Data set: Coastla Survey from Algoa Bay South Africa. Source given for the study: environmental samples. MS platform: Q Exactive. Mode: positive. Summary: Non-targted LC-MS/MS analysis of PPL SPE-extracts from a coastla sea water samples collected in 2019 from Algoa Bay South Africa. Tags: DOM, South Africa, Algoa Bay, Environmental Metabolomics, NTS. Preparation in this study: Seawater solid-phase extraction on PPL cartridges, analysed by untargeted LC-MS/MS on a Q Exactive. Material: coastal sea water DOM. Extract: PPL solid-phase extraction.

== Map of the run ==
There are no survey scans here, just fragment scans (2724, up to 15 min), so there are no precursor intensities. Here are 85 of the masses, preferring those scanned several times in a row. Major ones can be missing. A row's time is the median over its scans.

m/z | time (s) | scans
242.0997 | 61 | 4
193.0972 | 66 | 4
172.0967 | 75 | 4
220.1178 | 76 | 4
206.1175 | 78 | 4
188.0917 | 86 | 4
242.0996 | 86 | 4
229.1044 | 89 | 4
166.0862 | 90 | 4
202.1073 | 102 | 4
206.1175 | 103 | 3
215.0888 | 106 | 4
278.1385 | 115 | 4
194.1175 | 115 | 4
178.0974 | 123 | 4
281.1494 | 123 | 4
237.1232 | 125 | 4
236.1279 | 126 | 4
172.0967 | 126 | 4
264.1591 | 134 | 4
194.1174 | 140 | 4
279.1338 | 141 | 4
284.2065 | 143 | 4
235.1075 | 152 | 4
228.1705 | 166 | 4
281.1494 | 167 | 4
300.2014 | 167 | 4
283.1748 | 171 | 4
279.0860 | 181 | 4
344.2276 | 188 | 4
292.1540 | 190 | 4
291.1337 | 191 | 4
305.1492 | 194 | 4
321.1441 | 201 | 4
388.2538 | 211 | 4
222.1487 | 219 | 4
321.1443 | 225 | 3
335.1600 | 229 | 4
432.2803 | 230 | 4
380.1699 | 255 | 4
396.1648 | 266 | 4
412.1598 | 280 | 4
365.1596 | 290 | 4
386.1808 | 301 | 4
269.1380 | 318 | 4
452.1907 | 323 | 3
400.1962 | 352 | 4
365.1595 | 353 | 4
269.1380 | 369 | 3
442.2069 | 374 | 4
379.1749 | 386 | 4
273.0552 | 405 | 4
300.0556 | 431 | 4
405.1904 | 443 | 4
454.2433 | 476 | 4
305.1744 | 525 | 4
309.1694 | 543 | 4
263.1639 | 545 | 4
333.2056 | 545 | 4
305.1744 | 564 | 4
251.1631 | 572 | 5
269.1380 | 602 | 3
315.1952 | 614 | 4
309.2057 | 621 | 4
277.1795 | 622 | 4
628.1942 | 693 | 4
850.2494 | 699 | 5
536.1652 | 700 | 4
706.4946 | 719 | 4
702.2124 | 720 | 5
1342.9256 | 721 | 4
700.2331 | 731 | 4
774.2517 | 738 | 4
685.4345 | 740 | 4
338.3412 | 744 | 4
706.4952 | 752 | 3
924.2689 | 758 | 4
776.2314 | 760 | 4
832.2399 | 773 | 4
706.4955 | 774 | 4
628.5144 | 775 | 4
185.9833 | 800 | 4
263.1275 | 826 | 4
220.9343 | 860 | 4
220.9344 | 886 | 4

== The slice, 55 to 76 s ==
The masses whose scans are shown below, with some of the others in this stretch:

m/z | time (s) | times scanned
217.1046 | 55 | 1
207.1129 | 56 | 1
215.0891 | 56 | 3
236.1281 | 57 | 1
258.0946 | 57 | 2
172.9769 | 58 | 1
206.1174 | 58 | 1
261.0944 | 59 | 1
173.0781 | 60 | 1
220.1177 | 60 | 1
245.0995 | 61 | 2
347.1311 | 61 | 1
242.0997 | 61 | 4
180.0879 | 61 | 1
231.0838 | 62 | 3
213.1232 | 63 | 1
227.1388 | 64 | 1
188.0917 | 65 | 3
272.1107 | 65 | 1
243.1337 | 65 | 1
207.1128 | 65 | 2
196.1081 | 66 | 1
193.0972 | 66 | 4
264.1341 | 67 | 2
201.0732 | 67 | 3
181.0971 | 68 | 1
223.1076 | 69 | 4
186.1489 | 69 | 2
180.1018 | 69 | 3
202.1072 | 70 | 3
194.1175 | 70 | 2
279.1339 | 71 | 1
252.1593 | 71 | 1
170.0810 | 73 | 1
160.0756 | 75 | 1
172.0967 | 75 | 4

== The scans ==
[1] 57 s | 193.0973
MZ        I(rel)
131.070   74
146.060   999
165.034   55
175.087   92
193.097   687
Tentatively 3-[2-(hydroxyamino)ethyl]-1H-indol-5-ol, ONCCc1c[nH]c2ccc(O)cc12 (C10H12N2O2, [M+H]+). Confidence 0.60.
Ranked candidates for C10H12N2O2 [M+H]+: 3-[2-(hydroxyamino)ethyl]-1H-indol-5-ol, ONCCc1c[nH]c2ccc(O)cc12 60% | O=c1cccc2n1CC1CC2CNO1 (in silico) 3% | something else 37%
Fragment ions: m/z 193.097 C10H13N2O2+ (precursor) | m/z 175.087 C10H11N2O+ (loss of H2O) | m/z 146.060 C9H8NO+ (loss of CH5NO)

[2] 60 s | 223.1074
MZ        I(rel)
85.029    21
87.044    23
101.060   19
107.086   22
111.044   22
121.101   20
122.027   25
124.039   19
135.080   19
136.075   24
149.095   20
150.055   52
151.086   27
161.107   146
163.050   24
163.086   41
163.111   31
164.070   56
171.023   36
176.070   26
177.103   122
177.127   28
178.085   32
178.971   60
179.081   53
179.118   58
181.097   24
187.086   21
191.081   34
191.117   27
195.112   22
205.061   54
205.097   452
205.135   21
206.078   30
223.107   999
Likely formula C11H14N2O3 ([M+H]+, ion C11H15N2O3+). Confidence 0.76.
Fragment ions: m/z 223.107 C11H15N2O3+ (precursor) | m/z 205.097 C11H13N2O2+ (loss of H2O) | m/z 195.112 C10H15N2O2+ (loss of CO) | m/z 191.081 C10H11N2O2+ (loss of CH4O) | m/z 187.086 C11H11N2O+ (loss of 2 H2O) | m/z 181.097 C9H13N2O2+ (loss of C2H2O) | m/z 179.118 C10H15N2O+ (loss of CO2) | m/z 179.081 C9H11N2O2+ (loss of C2H4O) | m/z 177.103 C10H13N2O+ (loss of CH2O2) | m/z 176.070 C10H10NO2+ (loss of CH5NO) | m/z 164.070 C9H10NO2+ (loss of C2H5NO) | m/z 163.086 C9H11N2O+ (loss of C2H4O2) | m/z 163.050 C8H7N2O2+ (loss of C3H8O) | m/z 151.086 C8H11N2O+ (loss of C3H4O2) | m/z 150.055 C8H8NO2+ (loss of C3H7NO) | m/z 149.095 C10H13O+ (loss of CH2N2O2) | m/z 136.075 C8H10NO+ (loss of C3H5NO2) | m/z 124.039 C6H6NO2+ (loss of C5H9NO) | m/z 111.044 C6H7O2+ | m/z 107.086 C8H11+ | m/z 101.060 C5H9O2+ | m/z 87.044 C4H7O2+ | m/z 85.029 C4H5O2+

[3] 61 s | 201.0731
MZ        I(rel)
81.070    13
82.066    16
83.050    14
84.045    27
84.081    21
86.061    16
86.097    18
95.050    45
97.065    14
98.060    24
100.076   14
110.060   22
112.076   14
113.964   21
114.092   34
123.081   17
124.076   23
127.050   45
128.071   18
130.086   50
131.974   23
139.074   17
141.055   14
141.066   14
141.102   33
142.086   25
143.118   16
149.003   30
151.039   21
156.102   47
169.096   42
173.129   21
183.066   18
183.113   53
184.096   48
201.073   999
Low-mass fragments fit 141.066 C6H9N2O2+, 128.071 C6H10NO2+, 127.050 C5H7N2O2+, 124.076 C7H10NO+.

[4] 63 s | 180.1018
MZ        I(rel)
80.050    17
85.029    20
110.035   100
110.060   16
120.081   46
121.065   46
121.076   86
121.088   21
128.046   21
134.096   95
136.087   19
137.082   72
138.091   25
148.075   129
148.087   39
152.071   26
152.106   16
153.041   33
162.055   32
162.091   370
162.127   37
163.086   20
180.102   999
Likely formula C10H13NO2 ([M+H]+, ion C10H14NO2+). Confidence 0.82.
Fragment ions: m/z 180.102 C10H14NO2+ (precursor) | m/z 162.091 C10H12NO+ (loss of H2O) | m/z 152.106 C9H14NO+ (loss of CO) | m/z 152.071 C8H10NO2+ (loss of C2H4) | m/z 148.075 C9H10NO+ (loss of CH4O) | m/z 138.091 C8H12NO+ (loss of C2H2O) | m/z 134.096 C9H12N+ (loss of CH2O2) | m/z 121.065 C8H9O+ (loss of C2H5NO) | m/z 120.081 C8H10N+ (loss of C2H4O2) | m/z 110.060 C6H8NO+ (loss of C4H6O) | m/z 85.029 C4H5O2+ (loss of C6H9N) | m/z 80.050 C5H6N+

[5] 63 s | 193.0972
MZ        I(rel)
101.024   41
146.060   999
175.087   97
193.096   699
Tentatively 3-[2-(hydroxyamino)ethyl]-1H-indol-5-ol, ONCCc1c[nH]c2ccc(O)cc12 (C10H12N2O2, [M+H]+). Confidence 0.61.
Ranked candidates for C10H12N2O2 [M+H]+: 3-[2-(hydroxyamino)ethyl]-1H-indol-5-ol, ONCCc1c[nH]c2ccc(O)cc12 61% | O=c1cccc2n1CC1CC2CNO1 (in silico) 3% | something else 36%
Fragment ions: m/z 193.096 C10H13N2O2+ (precursor) | m/z 175.087 C10H11N2O+ (loss of H2O) | m/z 146.060 C9H8NO+ (loss of CH5NO)

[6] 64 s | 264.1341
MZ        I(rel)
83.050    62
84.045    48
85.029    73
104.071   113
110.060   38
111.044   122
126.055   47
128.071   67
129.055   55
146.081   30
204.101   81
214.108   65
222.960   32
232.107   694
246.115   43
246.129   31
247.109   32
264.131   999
Precursor loses CH4O to 232.107. Low-mass fragments fit 129.055 C6H9O3+, 128.071 C6H10NO2+, 126.055 C6H8NO2+, 111.044 C6H7O2+, 110.060 C6H8NO+, 104.071 C4H10NO2+.

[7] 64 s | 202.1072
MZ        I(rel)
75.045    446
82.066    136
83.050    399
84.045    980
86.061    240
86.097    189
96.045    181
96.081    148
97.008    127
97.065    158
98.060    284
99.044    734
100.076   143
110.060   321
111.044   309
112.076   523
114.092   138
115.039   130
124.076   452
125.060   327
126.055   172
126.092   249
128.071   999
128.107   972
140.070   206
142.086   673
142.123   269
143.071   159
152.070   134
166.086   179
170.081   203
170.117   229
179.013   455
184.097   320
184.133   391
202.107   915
The ion is C9H16NO4+. Confidence 1.00.
Ranked candidates for C9H17NO5 [M+H-H2O]+: COC1OC(C)C(O)C(NC(C)=O)C1O 10% | something else 90%
Fragment ions: m/z 202.107 C9H16NO4+ (precursor) | m/z 184.097 C9H14NO3+ (loss of H2O) | m/z 170.081 C8H12NO3+ (loss of CH4O) | m/z 166.086 C9H12NO2+ (loss of 2 H2O) | m/z 152.070 C8H10NO2+ | m/z 143.071 C7H11O3+ (loss of C2H5NO) | m/z 142.086 C7H12NO2+ (loss of C2H4O2) | m/z 140.070 C7H10NO2+ (loss of C2H6O2) | m/z 128.107 C7H14NO+ (loss of C2H2O3) | m/z 128.071 C6H10NO2+ (loss of C3H6O2) | m/z 126.092 C7H12NO+ (loss of C2H4O3) | m/z 126.055 C6H8NO2+ (loss of C3H8O2) | m/z 125.060 C7H9O2+ (loss of C2H7NO2) | m/z 124.076 C7H10NO+ (loss of C2H6O3) | m/z 115.039 C5H7O3+ (loss of C4H9NO) | m/z 114.092 C6H12NO+ (loss of C3H4O3) | m/z 112.076 C6H10NO+ (loss of C3H6O3) | m/z 111.044 C6H7O2+ (loss of C3H9NO2) | m/z 110.060 C6H8NO+ (loss of C3H8O3) | m/z 100.076 C5H10NO+ | m/z 99.044 C5H7O2+ | m/z 98.060 C5H8NO+ | m/z 97.065 C6H9O+ | m/z 96.081 C6H10N+ | m/z 96.045 C5H6NO+ | m/z 86.097 C5H12N+ | m/z 86.061 C4H8NO+ | m/z 84.045 C4H6NO+ | m/z 83.050 C5H7O+ | m/z 82.066 C5H8N+ | m/z 75.045 C3H7O2+

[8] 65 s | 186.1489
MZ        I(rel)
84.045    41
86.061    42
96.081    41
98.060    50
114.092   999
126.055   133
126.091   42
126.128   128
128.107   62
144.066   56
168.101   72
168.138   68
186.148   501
Likely formula C10H19NO2 ([M+H]+, ion C10H20NO2+). Confidence 0.76.
Fragment ions: m/z 186.148 C10H20NO2+ (precursor) | m/z 168.138 C10H18NO+ (loss of H2O) | m/z 128.107 C7H14NO+ (loss of C3H6O) | m/z 126.128 C8H16N+ (loss of C2H4O2) | m/z 126.091 C7H12NO+ (loss of C3H8O) | m/z 114.092 C6H12NO+ (loss of C4H8O) | m/z 98.060 C5H8NO+ (loss of C5H12O) | m/z 96.081 C6H10N+ (loss of C4H10O2) | m/z 86.061 C4H8NO+ | m/z 84.045 C4H6NO+

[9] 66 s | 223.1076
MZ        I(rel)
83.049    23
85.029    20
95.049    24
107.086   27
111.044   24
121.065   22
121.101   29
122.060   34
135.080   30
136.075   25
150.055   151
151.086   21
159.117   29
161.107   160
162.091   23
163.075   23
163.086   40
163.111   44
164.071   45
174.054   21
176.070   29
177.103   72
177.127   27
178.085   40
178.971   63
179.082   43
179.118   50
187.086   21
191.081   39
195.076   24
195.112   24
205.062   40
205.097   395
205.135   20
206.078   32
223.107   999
Likely formula C11H14N2O3 ([M+H]+, ion C11H15N2O3+). Confidence 0.77.
Fragment ions: m/z 223.107 C11H15N2O3+ (precursor) | m/z 205.097 C11H13N2O2+ (loss of H2O) | m/z 195.112 C10H15N2O2+ (loss of CO) | m/z 195.076 C9H11N2O3+ (loss of C2H4) | m/z 191.081 C10H11N2O2+ (loss of CH4O) | m/z 187.086 C11H11N2O+ (loss of 2 H2O) | m/z 179.118 C10H15N2O+ (loss of CO2) | m/z 179.082 C9H11N2O2+ (loss of C2H4O) | m/z 177.103 C10H13N2O+ (loss of CH2O2) | m/z 176.070 C10H10NO2+ (loss of CH5NO) | m/z 174.054 C10H8NO2+ | m/z 164.071 C9H10NO2+ (loss of C2H5NO) | m/z 163.086 C9H11N2O+ (loss of C2H4O2) | m/z 163.075 C10H11O2+ (loss of CH4N2O) | m/z 162.091 C10H12NO+ (loss of CH3NO2) | m/z 151.086 C8H11N2O+ (loss of C3H4O2) | m/z 150.055 C8H8NO2+ (loss of C3H7NO) | m/z 136.075 C8H10NO+ (loss of C3H5NO2) | m/z 122.060 C7H8NO+ | m/z 121.065 C8H9O+ | m/z 111.044 C6H7O2+ | m/z 107.086 C8H11+ | m/z 95.049 C6H7O+ | m/z 85.029 C4H5O2+ | m/z 83.049 C5H7O+

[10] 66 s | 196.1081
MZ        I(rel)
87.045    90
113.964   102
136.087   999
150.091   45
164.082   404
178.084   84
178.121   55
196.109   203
Likely formula C9H13N3O2 ([M+H]+, ion C9H14N3O2+). Confidence 0.76.
Ranked candidates for C9H13N3O2 [M+H]+: N-(4,6-dimethylpyrimidin-2-yl)-2-methoxyacetamide, COCC(=O)Nc1nc(C)cc(C)n1 10% | something else 90%
Fragment ions: m/z 196.109 C9H14N3O2+ (precursor) | m/z 164.082 C8H10N3O+ (loss of CH4O) | m/z 136.087 C7H10N3+ (loss of C2H4O2) | m/z 87.045 C4H7O2+

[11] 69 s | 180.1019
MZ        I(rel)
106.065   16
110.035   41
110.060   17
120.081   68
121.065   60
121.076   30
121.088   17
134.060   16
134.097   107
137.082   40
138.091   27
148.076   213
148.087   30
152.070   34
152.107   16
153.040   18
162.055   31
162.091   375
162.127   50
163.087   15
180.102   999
Likely formula C10H13NO2 ([M+H]+, ion C10H14NO2+). Confidence 0.83.
Fragment ions: m/z 180.102 C10H14NO2+ (precursor) | m/z 162.091 C10H12NO+ (loss of H2O) | m/z 152.107 C9H14NO+ (loss of CO) | m/z 152.070 C8H10NO2+ (loss of C2H4) | m/z 148.076 C9H10NO+ (loss of CH4O) | m/z 138.091 C8H12NO+ (loss of C2H2O) | m/z 134.097 C9H12N+ (loss of CH2O2) | m/z 134.060 C8H8NO+ (loss of C2H6O) | m/z 121.065 C8H9O+ (loss of C2H5NO) | m/z 120.081 C8H10N+ (loss of C2H4O2) | m/z 110.060 C6H8NO+ (loss of C4H6O) | m/z 110.035 C6H6O2+• | m/z 106.065 C7H8N+ (loss of C3H6O2)

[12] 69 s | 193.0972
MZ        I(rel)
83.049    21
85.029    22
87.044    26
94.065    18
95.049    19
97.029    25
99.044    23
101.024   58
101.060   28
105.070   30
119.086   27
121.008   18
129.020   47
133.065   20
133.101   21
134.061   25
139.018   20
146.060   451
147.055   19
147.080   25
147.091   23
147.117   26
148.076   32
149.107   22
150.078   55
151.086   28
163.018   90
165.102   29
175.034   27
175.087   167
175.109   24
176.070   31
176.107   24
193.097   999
The ion is C10H13N2O2+. Confidence 0.94.
Ranked candidates for C10H12N2O2 [M+H]+: 3-[2-(hydroxyamino)ethyl]-1H-indol-5-ol, ONCCc1c[nH]c2ccc(O)cc12 10% | something else 90%
Fragment ions: m/z 193.097 C10H13N2O2+ (precursor) | m/z 176.070 C10H10NO2+ (loss of NH3) | m/z 175.087 C10H11N2O+ (loss of H2O) | m/z 165.102 C9H13N2O+ (loss of CO) | m/z 151.086 C8H11N2O+ (loss of C2H2O) | m/z 149.107 C9H13N2+ (loss of CO2) | m/z 148.076 C9H10NO+ (loss of CH3NO) | m/z 147.091 C9H11N2+ (loss of CH2O2) | m/z 147.055 C8H7N2O+ (loss of C2H6O) | m/z 146.060 C9H8NO+ (loss of CH5NO) | m/z 134.061 C8H8NO+ (loss of C2H5NO) | m/z 133.065 C9H9O+ (loss of CH4N2O) | m/z 119.086 C9H11+ (loss of CH2N2O2) | m/z 105.070 C8H9+ (loss of C2H4N2O2) | m/z 101.060 C5H9O2+ (loss of C5H4N2) | m/z 99.044 C5H7O2+ (loss of C5H6N2) | m/z 97.029 C5H5O2+ (loss of C5H8N2) | m/z 95.049 C6H7O+ (loss of C4H6N2O) | m/z 94.065 C6H8N+ (loss of C4H5NO2) | m/z 87.044 C4H7O2+ | m/z 85.029 C4H5O2+ | m/z 83.049 C5H7O+

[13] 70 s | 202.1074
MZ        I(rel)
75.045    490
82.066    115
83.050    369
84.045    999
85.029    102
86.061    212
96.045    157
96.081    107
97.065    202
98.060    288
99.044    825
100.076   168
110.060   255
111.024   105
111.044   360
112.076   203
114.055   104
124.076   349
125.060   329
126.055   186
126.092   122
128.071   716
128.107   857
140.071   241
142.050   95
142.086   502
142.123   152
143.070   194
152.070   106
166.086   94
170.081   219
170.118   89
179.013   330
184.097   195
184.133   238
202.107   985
The ion is C9H16NO4+. Confidence 1.00.
Ranked candidates for C9H17NO5 [M+H-H2O]+: COC1OC(C)C(O)C(NC(C)=O)C1O 10% | something else 90%
Fragment ions: m/z 202.107 C9H16NO4+ (precursor) | m/z 184.097 C9H14NO3+ (loss of H2O) | m/z 170.081 C8H12NO3+ (loss of CH4O) | m/z 166.086 C9H12NO2+ (loss of 2 H2O) | m/z 152.070 C8H10NO2+ | m/z 143.070 C7H11O3+ (loss of C2H5NO) | m/z 142.086 C7H12NO2+ (loss of C2H4O2) | m/z 142.050 C6H8NO3+ (loss of C3H8O) | m/z 140.071 C7H10NO2+ (loss of C2H6O2) | m/z 128.107 C7H14NO+ (loss of C2H2O3) | m/z 128.071 C6H10NO2+ (loss of C3H6O2) | m/z 126.092 C7H12NO+ (loss of C2H4O3) | m/z 126.055 C6H8NO2+ (loss of C3H8O2) | m/z 125.060 C7H9O2+ (loss of C2H7NO2) | m/z 124.076 C7H10NO+ (loss of C2H6O3) | m/z 114.055 C5H8NO2+ (loss of C4H8O2) | m/z 112.076 C6H10NO+ (loss of C3H6O3) | m/z 111.044 C6H7O2+ (loss of C3H9NO2) | m/z 110.060 C6H8NO+ (loss of C3H8O3) | m/z 100.076 C5H10NO+ | m/z 99.044 C5H7O2+ | m/z 98.060 C5H8NO+ | m/z 97.065 C6H9O+ | m/z 96.081 C6H10N+ | m/z 96.045 C5H6NO+ | m/z 86.061 C4H8NO+ | m/z 85.029 C4H5O2+ | m/z 84.045 C4H6NO+ | m/z 83.050 C5H7O+ | m/z 82.066 C5H8N+ | m/z 75.045 C3H7O2+

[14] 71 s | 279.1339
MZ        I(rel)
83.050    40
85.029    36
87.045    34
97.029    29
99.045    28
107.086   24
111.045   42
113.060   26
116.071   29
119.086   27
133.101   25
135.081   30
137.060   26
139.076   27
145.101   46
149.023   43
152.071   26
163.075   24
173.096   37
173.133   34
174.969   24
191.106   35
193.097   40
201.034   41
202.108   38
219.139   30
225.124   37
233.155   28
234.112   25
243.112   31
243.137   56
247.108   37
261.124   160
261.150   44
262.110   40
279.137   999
Precursor loses H2O to 261.124, CH4O to 247.108, 2 H2O to 243.112, CH3NO to 234.112. Low-mass fragments fit 152.071 C8H10NO2+, 139.076 C8H11O2+, 119.086 C9H11+, 116.071 C5H10NO2+.

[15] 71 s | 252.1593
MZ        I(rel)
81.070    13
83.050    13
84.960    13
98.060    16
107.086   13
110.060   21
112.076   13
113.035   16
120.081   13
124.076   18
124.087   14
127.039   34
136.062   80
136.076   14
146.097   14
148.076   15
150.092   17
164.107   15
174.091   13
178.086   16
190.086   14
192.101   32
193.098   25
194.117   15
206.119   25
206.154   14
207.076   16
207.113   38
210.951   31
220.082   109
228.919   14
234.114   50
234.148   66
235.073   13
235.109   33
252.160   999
Best ion formula, uncertain: C14H22NO3+.

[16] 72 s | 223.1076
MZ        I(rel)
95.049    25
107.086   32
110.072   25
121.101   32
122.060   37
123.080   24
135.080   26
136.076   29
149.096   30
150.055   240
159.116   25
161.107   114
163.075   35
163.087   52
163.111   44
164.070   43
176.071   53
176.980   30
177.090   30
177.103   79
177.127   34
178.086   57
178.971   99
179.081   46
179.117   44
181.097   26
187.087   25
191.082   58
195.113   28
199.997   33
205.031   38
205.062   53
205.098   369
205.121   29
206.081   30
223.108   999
Likely formula C11H14N2O3 ([M+H]+, ion C11H15N2O3+). Confidence 0.77.
Fragment ions: m/z 223.108 C11H15N2O3+ (precursor) | m/z 206.081 C11H12NO3+ (loss of NH3) | m/z 205.098 C11H13N2O2+ (loss of H2O) | m/z 195.113 C10H15N2O2+ (loss of CO) | m/z 191.082 C10H11N2O2+ (loss of CH4O) | m/z 187.087 C11H11N2O+ (loss of 2 H2O) | m/z 181.097 C9H13N2O2+ (loss of C2H2O) | m/z 179.117 C10H15N2O+ (loss of CO2) | m/z 179.081 C9H11N2O2+ (loss of C2H4O) | m/z 178.086 C10H12NO2+ (loss of CH3NO) | m/z 176.071 C10H10NO2+ (loss of CH5NO) | m/z 164.070 C9H10NO2+ (loss of C2H5NO) | m/z 163.087 C9H11N2O+ (loss of C2H4O2) | m/z 163.075 C10H11O2+ (loss of CH4N2O) | m/z 150.055 C8H8NO2+ (loss of C3H7NO) | m/z 149.096 C10H13O+ (loss of CH2N2O2) | m/z 136.076 C8H10NO+ (loss of C3H5NO2) | m/z 122.060 C7H8NO+ | m/z 107.086 C8H11+ | m/z 95.049 C6H7O+

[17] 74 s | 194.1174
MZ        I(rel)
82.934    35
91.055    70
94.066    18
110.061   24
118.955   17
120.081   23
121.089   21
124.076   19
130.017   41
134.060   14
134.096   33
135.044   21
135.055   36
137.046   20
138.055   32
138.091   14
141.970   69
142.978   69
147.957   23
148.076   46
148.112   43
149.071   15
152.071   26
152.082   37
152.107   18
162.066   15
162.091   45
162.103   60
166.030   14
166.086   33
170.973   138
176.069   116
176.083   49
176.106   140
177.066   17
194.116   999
Likely formula C11H15NO2 ([M+H]+, ion C11H16NO2+).

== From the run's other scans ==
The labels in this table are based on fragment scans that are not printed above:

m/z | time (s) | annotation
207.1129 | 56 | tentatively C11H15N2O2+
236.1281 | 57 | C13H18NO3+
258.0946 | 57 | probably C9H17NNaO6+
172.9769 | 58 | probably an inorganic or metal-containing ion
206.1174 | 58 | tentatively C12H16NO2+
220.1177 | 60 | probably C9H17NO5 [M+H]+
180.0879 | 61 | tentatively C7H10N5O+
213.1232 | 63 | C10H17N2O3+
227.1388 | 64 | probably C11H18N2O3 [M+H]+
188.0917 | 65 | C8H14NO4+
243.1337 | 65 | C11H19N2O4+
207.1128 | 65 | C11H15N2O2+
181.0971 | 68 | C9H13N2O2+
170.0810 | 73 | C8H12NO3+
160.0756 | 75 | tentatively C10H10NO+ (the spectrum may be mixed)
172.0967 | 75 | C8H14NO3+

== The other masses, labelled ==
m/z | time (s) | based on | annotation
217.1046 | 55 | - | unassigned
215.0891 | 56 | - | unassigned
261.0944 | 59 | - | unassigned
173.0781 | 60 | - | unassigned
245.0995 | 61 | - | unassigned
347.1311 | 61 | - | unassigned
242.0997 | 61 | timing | probably [M+Na]+ of the molecule that gives 220.1177 (C9H17NO5)
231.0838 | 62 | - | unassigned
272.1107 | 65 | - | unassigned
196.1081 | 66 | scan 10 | probably C9H13N3O2 [M+H]+
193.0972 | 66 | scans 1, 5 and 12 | tentatively 3-[2-(hydroxyamino)ethyl]-1H-indol-5-ol, C10H12N2O2 [M+H]+
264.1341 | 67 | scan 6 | unassigned
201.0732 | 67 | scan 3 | unassigned
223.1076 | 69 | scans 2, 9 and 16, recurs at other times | probably C11H14N2O3 [M+H]+ (perhaps background, or a peak's tail)
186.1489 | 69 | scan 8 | probably C10H19NO2 [M+H]+
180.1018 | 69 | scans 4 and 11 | probably C10H13NO2 [M+H]+
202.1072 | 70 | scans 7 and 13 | C9H16NO4+
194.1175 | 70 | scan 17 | probably C11H15NO2 [M+H]+
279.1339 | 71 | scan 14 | unassigned
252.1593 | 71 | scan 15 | tentatively C14H22NO3+

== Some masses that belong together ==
- At 60 s, 2 masses probably come from one molecule, C9H17NO5: 220.1177 [M+H]+ and 242.0997 [M+Na]+.